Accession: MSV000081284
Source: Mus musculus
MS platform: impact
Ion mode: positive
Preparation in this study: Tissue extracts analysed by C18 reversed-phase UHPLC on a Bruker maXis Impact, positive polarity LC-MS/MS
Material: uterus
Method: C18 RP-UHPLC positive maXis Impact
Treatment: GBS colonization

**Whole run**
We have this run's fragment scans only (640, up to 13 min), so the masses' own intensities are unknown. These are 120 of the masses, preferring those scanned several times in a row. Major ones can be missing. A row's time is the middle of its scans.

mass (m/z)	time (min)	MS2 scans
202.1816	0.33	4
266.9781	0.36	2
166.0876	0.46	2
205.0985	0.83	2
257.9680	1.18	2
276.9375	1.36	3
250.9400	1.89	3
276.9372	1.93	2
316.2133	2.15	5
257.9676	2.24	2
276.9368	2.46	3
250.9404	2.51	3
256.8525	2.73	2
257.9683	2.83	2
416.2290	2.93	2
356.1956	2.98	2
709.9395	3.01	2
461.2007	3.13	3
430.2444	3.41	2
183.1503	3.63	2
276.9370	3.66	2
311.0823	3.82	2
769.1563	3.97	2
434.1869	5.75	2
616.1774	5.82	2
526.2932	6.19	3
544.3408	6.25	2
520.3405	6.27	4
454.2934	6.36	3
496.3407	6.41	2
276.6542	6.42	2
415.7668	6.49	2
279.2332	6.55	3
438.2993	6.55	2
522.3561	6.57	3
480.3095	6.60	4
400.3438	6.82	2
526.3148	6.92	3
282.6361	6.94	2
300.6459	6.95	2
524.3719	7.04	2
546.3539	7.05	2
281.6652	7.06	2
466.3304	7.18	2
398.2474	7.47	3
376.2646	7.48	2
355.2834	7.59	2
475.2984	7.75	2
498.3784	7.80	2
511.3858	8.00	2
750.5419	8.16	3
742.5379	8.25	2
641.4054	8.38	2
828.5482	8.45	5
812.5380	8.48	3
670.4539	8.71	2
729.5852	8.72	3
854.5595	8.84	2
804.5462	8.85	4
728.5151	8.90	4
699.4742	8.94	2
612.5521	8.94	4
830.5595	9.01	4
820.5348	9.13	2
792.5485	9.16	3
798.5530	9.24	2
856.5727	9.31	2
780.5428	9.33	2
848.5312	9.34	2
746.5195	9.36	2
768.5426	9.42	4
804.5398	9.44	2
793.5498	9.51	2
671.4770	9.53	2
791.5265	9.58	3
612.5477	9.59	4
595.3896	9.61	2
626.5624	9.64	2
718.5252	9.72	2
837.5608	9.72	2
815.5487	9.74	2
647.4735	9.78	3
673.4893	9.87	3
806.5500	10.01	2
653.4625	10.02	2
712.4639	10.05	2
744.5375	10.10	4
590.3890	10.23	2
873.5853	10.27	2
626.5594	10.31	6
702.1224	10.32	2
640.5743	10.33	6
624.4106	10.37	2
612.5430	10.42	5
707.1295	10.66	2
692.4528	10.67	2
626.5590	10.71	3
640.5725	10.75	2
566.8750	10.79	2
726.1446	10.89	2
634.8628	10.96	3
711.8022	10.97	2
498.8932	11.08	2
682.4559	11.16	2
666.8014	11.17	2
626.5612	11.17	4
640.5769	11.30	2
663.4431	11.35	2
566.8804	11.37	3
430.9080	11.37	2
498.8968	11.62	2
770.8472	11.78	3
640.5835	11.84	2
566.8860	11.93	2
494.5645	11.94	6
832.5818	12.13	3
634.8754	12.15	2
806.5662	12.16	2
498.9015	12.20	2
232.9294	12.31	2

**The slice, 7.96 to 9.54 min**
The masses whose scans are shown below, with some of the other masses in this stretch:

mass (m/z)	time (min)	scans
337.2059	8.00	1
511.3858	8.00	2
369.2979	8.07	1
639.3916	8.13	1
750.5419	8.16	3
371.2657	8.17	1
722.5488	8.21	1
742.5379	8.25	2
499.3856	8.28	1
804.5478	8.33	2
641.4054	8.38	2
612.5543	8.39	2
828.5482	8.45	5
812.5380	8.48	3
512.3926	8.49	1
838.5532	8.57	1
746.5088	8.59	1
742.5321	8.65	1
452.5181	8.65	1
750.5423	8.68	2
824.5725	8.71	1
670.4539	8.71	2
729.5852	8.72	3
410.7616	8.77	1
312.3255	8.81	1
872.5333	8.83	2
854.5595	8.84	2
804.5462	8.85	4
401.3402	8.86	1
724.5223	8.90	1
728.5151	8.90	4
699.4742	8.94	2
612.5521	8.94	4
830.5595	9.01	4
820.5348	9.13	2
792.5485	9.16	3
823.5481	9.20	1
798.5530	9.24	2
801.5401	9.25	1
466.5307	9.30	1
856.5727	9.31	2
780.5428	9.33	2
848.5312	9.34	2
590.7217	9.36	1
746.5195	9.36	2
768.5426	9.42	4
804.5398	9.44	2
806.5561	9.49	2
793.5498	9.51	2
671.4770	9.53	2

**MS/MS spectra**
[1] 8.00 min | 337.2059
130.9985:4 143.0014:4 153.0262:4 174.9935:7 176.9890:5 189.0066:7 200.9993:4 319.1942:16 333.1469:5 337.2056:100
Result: Ion formula probably C19H30ClN2O+. This scan alone may not settle the call.

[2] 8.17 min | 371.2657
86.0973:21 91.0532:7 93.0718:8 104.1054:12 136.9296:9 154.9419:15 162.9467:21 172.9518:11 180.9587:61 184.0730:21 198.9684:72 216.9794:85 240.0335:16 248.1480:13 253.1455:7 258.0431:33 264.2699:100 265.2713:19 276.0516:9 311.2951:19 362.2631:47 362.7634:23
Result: Small ions: 86.0973 C5H12N+.

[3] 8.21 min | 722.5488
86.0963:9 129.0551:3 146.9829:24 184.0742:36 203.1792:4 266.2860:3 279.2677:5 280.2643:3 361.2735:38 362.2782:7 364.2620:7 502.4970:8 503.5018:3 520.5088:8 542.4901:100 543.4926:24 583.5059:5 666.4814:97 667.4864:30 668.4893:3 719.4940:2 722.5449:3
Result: Neutral losses: C6H12O6 to 542.4901. Small ions: 86.0963 C5H12N+.

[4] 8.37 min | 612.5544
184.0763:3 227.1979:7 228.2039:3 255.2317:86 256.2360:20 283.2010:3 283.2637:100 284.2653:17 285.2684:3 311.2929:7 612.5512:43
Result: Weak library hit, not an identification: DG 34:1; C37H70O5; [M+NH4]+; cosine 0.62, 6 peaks.

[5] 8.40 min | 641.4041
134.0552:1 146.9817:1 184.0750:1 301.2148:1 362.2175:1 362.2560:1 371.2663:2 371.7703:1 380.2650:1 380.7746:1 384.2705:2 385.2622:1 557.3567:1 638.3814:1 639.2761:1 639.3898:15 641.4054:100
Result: Ion formula probably C36H58NaO8+. This scan alone may not settle the call.

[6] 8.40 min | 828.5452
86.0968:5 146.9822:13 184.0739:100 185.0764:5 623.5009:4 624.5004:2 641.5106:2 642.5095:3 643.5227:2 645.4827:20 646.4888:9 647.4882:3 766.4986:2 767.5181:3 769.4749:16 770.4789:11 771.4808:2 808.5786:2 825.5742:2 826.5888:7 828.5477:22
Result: Ion formula probably C46H80NNaO8P+. Class: Glycerophospholipids.
Peak assignments: 828.5477 = C46H80NNaO8P+ precursor; 770.4789 = C42H70NNaO8P+; 146.9822 = C2H5NaO4P+; 86.0968 = C5H12N+

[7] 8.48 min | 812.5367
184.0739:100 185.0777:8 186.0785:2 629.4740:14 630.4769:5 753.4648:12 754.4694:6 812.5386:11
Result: Ion formula probably C42H80NNaO10P+. Class: Glycerophospholipids.
Peak assignments: 812.5386 = C42H80NNaO10P+ precursor; 754.4694 = C38H70NNaO10P+

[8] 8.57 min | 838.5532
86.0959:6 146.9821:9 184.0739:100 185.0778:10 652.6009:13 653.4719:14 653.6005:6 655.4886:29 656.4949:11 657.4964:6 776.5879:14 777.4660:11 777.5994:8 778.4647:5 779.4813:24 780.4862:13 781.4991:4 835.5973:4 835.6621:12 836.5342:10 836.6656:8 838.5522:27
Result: Neutral losses: C3H9N to 779.4813. Small ions: 86.0959 C5H12N+.

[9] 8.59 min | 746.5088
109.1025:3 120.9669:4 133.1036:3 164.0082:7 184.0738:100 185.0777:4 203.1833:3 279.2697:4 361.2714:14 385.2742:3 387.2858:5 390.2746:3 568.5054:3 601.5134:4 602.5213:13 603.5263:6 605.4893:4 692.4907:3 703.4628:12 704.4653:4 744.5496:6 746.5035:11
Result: Ion formula probably C41H74NNaO7P+.
Peak assignments: 703.4628 = C38H67NNaO7P+•; 361.2714 = C21H38NaO3+; 279.2697 = C19H35O+; 164.0082 = C2H8NNaO4P+

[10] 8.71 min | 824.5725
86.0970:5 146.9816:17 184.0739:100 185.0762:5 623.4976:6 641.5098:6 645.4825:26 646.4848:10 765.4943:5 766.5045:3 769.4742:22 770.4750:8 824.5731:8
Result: Tentatively the lipid PC 38:6;O (C46H80NO9P, [M+H]+). What was isolated is the M+2 isotope of that ion.

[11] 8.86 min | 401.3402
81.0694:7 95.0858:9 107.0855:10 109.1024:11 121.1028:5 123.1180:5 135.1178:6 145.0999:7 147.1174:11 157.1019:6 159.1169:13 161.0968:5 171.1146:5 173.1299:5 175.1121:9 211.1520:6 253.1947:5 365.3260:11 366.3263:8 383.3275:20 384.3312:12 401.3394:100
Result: Small ions: 157.1019 C12H13+, 147.1174 C11H15+, 135.1178 C10H15+, 123.1180 C9H15+, 121.1028 C9H13+, 109.1024 C8H13+, 95.0858 C7H11+.

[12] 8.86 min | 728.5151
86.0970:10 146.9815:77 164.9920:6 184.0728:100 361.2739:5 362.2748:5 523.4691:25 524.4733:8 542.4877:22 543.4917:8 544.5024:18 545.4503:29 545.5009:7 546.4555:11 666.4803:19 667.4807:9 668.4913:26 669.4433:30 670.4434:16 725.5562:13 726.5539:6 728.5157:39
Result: Ion formula probably C38H76NNaO8P+. Class: Glycerophospholipids.
Peak assignments: 728.5157 = C38H76NNaO8P+ precursor; 670.4434 = C34H66NNaO8P+; 164.9920 = C2H7NaO5P+; 146.9815 = C2H5NaO4P+; 86.0970 = C5H12N+

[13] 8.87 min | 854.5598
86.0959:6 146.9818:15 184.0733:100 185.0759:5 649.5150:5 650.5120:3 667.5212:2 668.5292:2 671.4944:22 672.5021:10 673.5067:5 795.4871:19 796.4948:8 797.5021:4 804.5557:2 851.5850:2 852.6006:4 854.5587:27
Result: Neutral losses: C3H9N to 795.4871. Small ions: 86.0959 C5H12N+.

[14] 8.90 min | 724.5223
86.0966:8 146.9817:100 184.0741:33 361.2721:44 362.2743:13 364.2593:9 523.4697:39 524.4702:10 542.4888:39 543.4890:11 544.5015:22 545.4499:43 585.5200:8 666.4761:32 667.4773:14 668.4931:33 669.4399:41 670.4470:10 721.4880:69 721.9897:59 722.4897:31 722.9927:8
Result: Ion formula probably C41H75NO7P+. This scan alone may not settle the call. Some main peaks are unassigned, so the spectrum may be mixed.

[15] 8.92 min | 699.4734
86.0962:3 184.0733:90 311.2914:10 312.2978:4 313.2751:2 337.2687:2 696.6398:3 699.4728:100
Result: Ion formula probably C37H68N2O8P+.
Peak assignments: 699.4728 = C37H68N2O8P+ precursor; 184.0733 = C5H15NO4P+

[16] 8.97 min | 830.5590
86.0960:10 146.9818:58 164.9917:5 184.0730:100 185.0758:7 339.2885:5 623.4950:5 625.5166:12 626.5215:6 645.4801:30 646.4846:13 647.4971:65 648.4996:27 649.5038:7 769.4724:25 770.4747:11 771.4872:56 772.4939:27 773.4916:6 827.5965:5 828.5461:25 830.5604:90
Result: Ion formula probably C46H80NNaO8P+. What was isolated is the M+2 isotope of that ion.

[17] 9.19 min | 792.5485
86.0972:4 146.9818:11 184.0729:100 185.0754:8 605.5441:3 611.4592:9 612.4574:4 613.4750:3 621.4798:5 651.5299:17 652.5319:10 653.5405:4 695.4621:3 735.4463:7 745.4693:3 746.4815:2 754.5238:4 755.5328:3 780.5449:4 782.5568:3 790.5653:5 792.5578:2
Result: Composition C45H79NO8P+; not identified further. Class: Glycerophospholipids. This scan alone may not settle the call.
Peak assignments: 792.5578 = C45H79NO8P+ precursor; 86.0972 = C5H12N+

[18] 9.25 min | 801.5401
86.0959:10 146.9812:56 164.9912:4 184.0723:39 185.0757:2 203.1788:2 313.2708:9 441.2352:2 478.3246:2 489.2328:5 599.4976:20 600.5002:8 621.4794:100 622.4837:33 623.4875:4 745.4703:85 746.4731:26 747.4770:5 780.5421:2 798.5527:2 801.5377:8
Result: Ion formula probably C42H78N2O10P+. Class: Glycerophospholipids.
Peak assignments: 801.5377 = C42H78N2O10P+ precursor; 621.4794 = C36H66N2O4P+; 146.9812 = C3HNO6+•; 86.0959 = C5H12N+

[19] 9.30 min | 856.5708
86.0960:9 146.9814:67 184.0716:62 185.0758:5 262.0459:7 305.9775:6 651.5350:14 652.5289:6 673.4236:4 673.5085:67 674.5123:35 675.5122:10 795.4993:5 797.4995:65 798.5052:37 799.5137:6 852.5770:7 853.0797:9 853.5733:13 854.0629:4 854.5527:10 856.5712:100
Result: Neutral losses: C3H9N to 797.4995. Small ions: 86.0960 C5H12N+.

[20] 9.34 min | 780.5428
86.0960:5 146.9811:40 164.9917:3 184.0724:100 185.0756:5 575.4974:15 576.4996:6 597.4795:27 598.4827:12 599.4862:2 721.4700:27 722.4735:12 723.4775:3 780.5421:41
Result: Neutral losses: C3H9N to 721.4700. Small ions: 86.0960 C5H12N+.

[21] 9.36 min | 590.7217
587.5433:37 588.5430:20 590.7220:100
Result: Reads as inorganic or metal-containing ion. This scan alone may not settle the call.

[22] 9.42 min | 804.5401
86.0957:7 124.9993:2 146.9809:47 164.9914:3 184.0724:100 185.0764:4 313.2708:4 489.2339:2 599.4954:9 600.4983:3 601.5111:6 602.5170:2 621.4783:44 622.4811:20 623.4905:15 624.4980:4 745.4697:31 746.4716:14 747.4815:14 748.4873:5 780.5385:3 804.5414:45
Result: Neutral losses: C3H9N to 745.4697. Small ions: 86.0957 C5H12N+.

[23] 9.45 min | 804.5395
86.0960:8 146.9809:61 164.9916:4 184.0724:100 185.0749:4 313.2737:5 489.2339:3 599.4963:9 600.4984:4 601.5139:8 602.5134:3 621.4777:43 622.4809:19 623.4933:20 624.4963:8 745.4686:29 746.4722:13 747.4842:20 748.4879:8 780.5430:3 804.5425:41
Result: Neutral losses: C3H9N to 745.4686. Small ions: 86.0960 C5H12N+.

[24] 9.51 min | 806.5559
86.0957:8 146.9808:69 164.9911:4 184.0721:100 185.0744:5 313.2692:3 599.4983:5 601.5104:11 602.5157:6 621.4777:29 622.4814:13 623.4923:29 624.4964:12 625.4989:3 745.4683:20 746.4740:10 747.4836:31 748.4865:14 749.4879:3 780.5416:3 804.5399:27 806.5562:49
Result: Neutral losses: C3H9N to 747.4836. Small ions: 86.0957 C5H12N+.

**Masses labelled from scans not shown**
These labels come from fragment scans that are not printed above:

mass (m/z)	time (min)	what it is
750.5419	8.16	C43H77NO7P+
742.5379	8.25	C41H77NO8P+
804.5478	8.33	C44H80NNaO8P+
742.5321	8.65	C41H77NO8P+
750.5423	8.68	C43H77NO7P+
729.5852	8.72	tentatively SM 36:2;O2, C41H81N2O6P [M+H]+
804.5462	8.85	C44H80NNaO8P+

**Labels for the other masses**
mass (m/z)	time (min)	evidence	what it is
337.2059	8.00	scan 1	tentatively C19H30ClN2O+
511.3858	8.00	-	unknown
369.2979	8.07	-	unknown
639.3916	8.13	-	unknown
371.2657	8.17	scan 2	unknown
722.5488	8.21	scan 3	unknown
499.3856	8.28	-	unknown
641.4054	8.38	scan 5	tentatively C36H58NaO8+
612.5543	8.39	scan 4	unknown
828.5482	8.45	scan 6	tentatively C46H80NNaO8P+
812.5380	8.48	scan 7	tentatively C42H80NNaO10P+
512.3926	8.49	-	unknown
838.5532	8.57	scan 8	unknown
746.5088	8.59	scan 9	tentatively C41H74NNaO7P+
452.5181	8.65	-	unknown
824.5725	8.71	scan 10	perhaps an isotope peak of C46H81NO9P+
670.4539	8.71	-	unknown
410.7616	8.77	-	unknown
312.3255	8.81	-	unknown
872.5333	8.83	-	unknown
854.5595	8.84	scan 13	unknown
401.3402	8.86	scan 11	unknown
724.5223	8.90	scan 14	tentatively C41H75NO7P+ (the spectrum may be mixed)
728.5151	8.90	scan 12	tentatively C38H76NNaO8P+
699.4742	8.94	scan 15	tentatively C37H68N2O8P+
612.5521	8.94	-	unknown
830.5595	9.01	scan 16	perhaps an isotope peak of C46H80NNaO8P+
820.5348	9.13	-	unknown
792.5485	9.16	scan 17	probably C45H79NO8P+
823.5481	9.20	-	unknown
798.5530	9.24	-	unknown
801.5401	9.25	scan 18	tentatively C42H78N2O10P+
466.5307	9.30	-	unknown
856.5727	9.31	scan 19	unknown
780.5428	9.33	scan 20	unknown
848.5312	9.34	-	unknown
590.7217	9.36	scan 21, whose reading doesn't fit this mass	unknown
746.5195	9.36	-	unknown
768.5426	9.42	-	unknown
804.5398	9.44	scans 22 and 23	unknown
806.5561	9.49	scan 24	unknown
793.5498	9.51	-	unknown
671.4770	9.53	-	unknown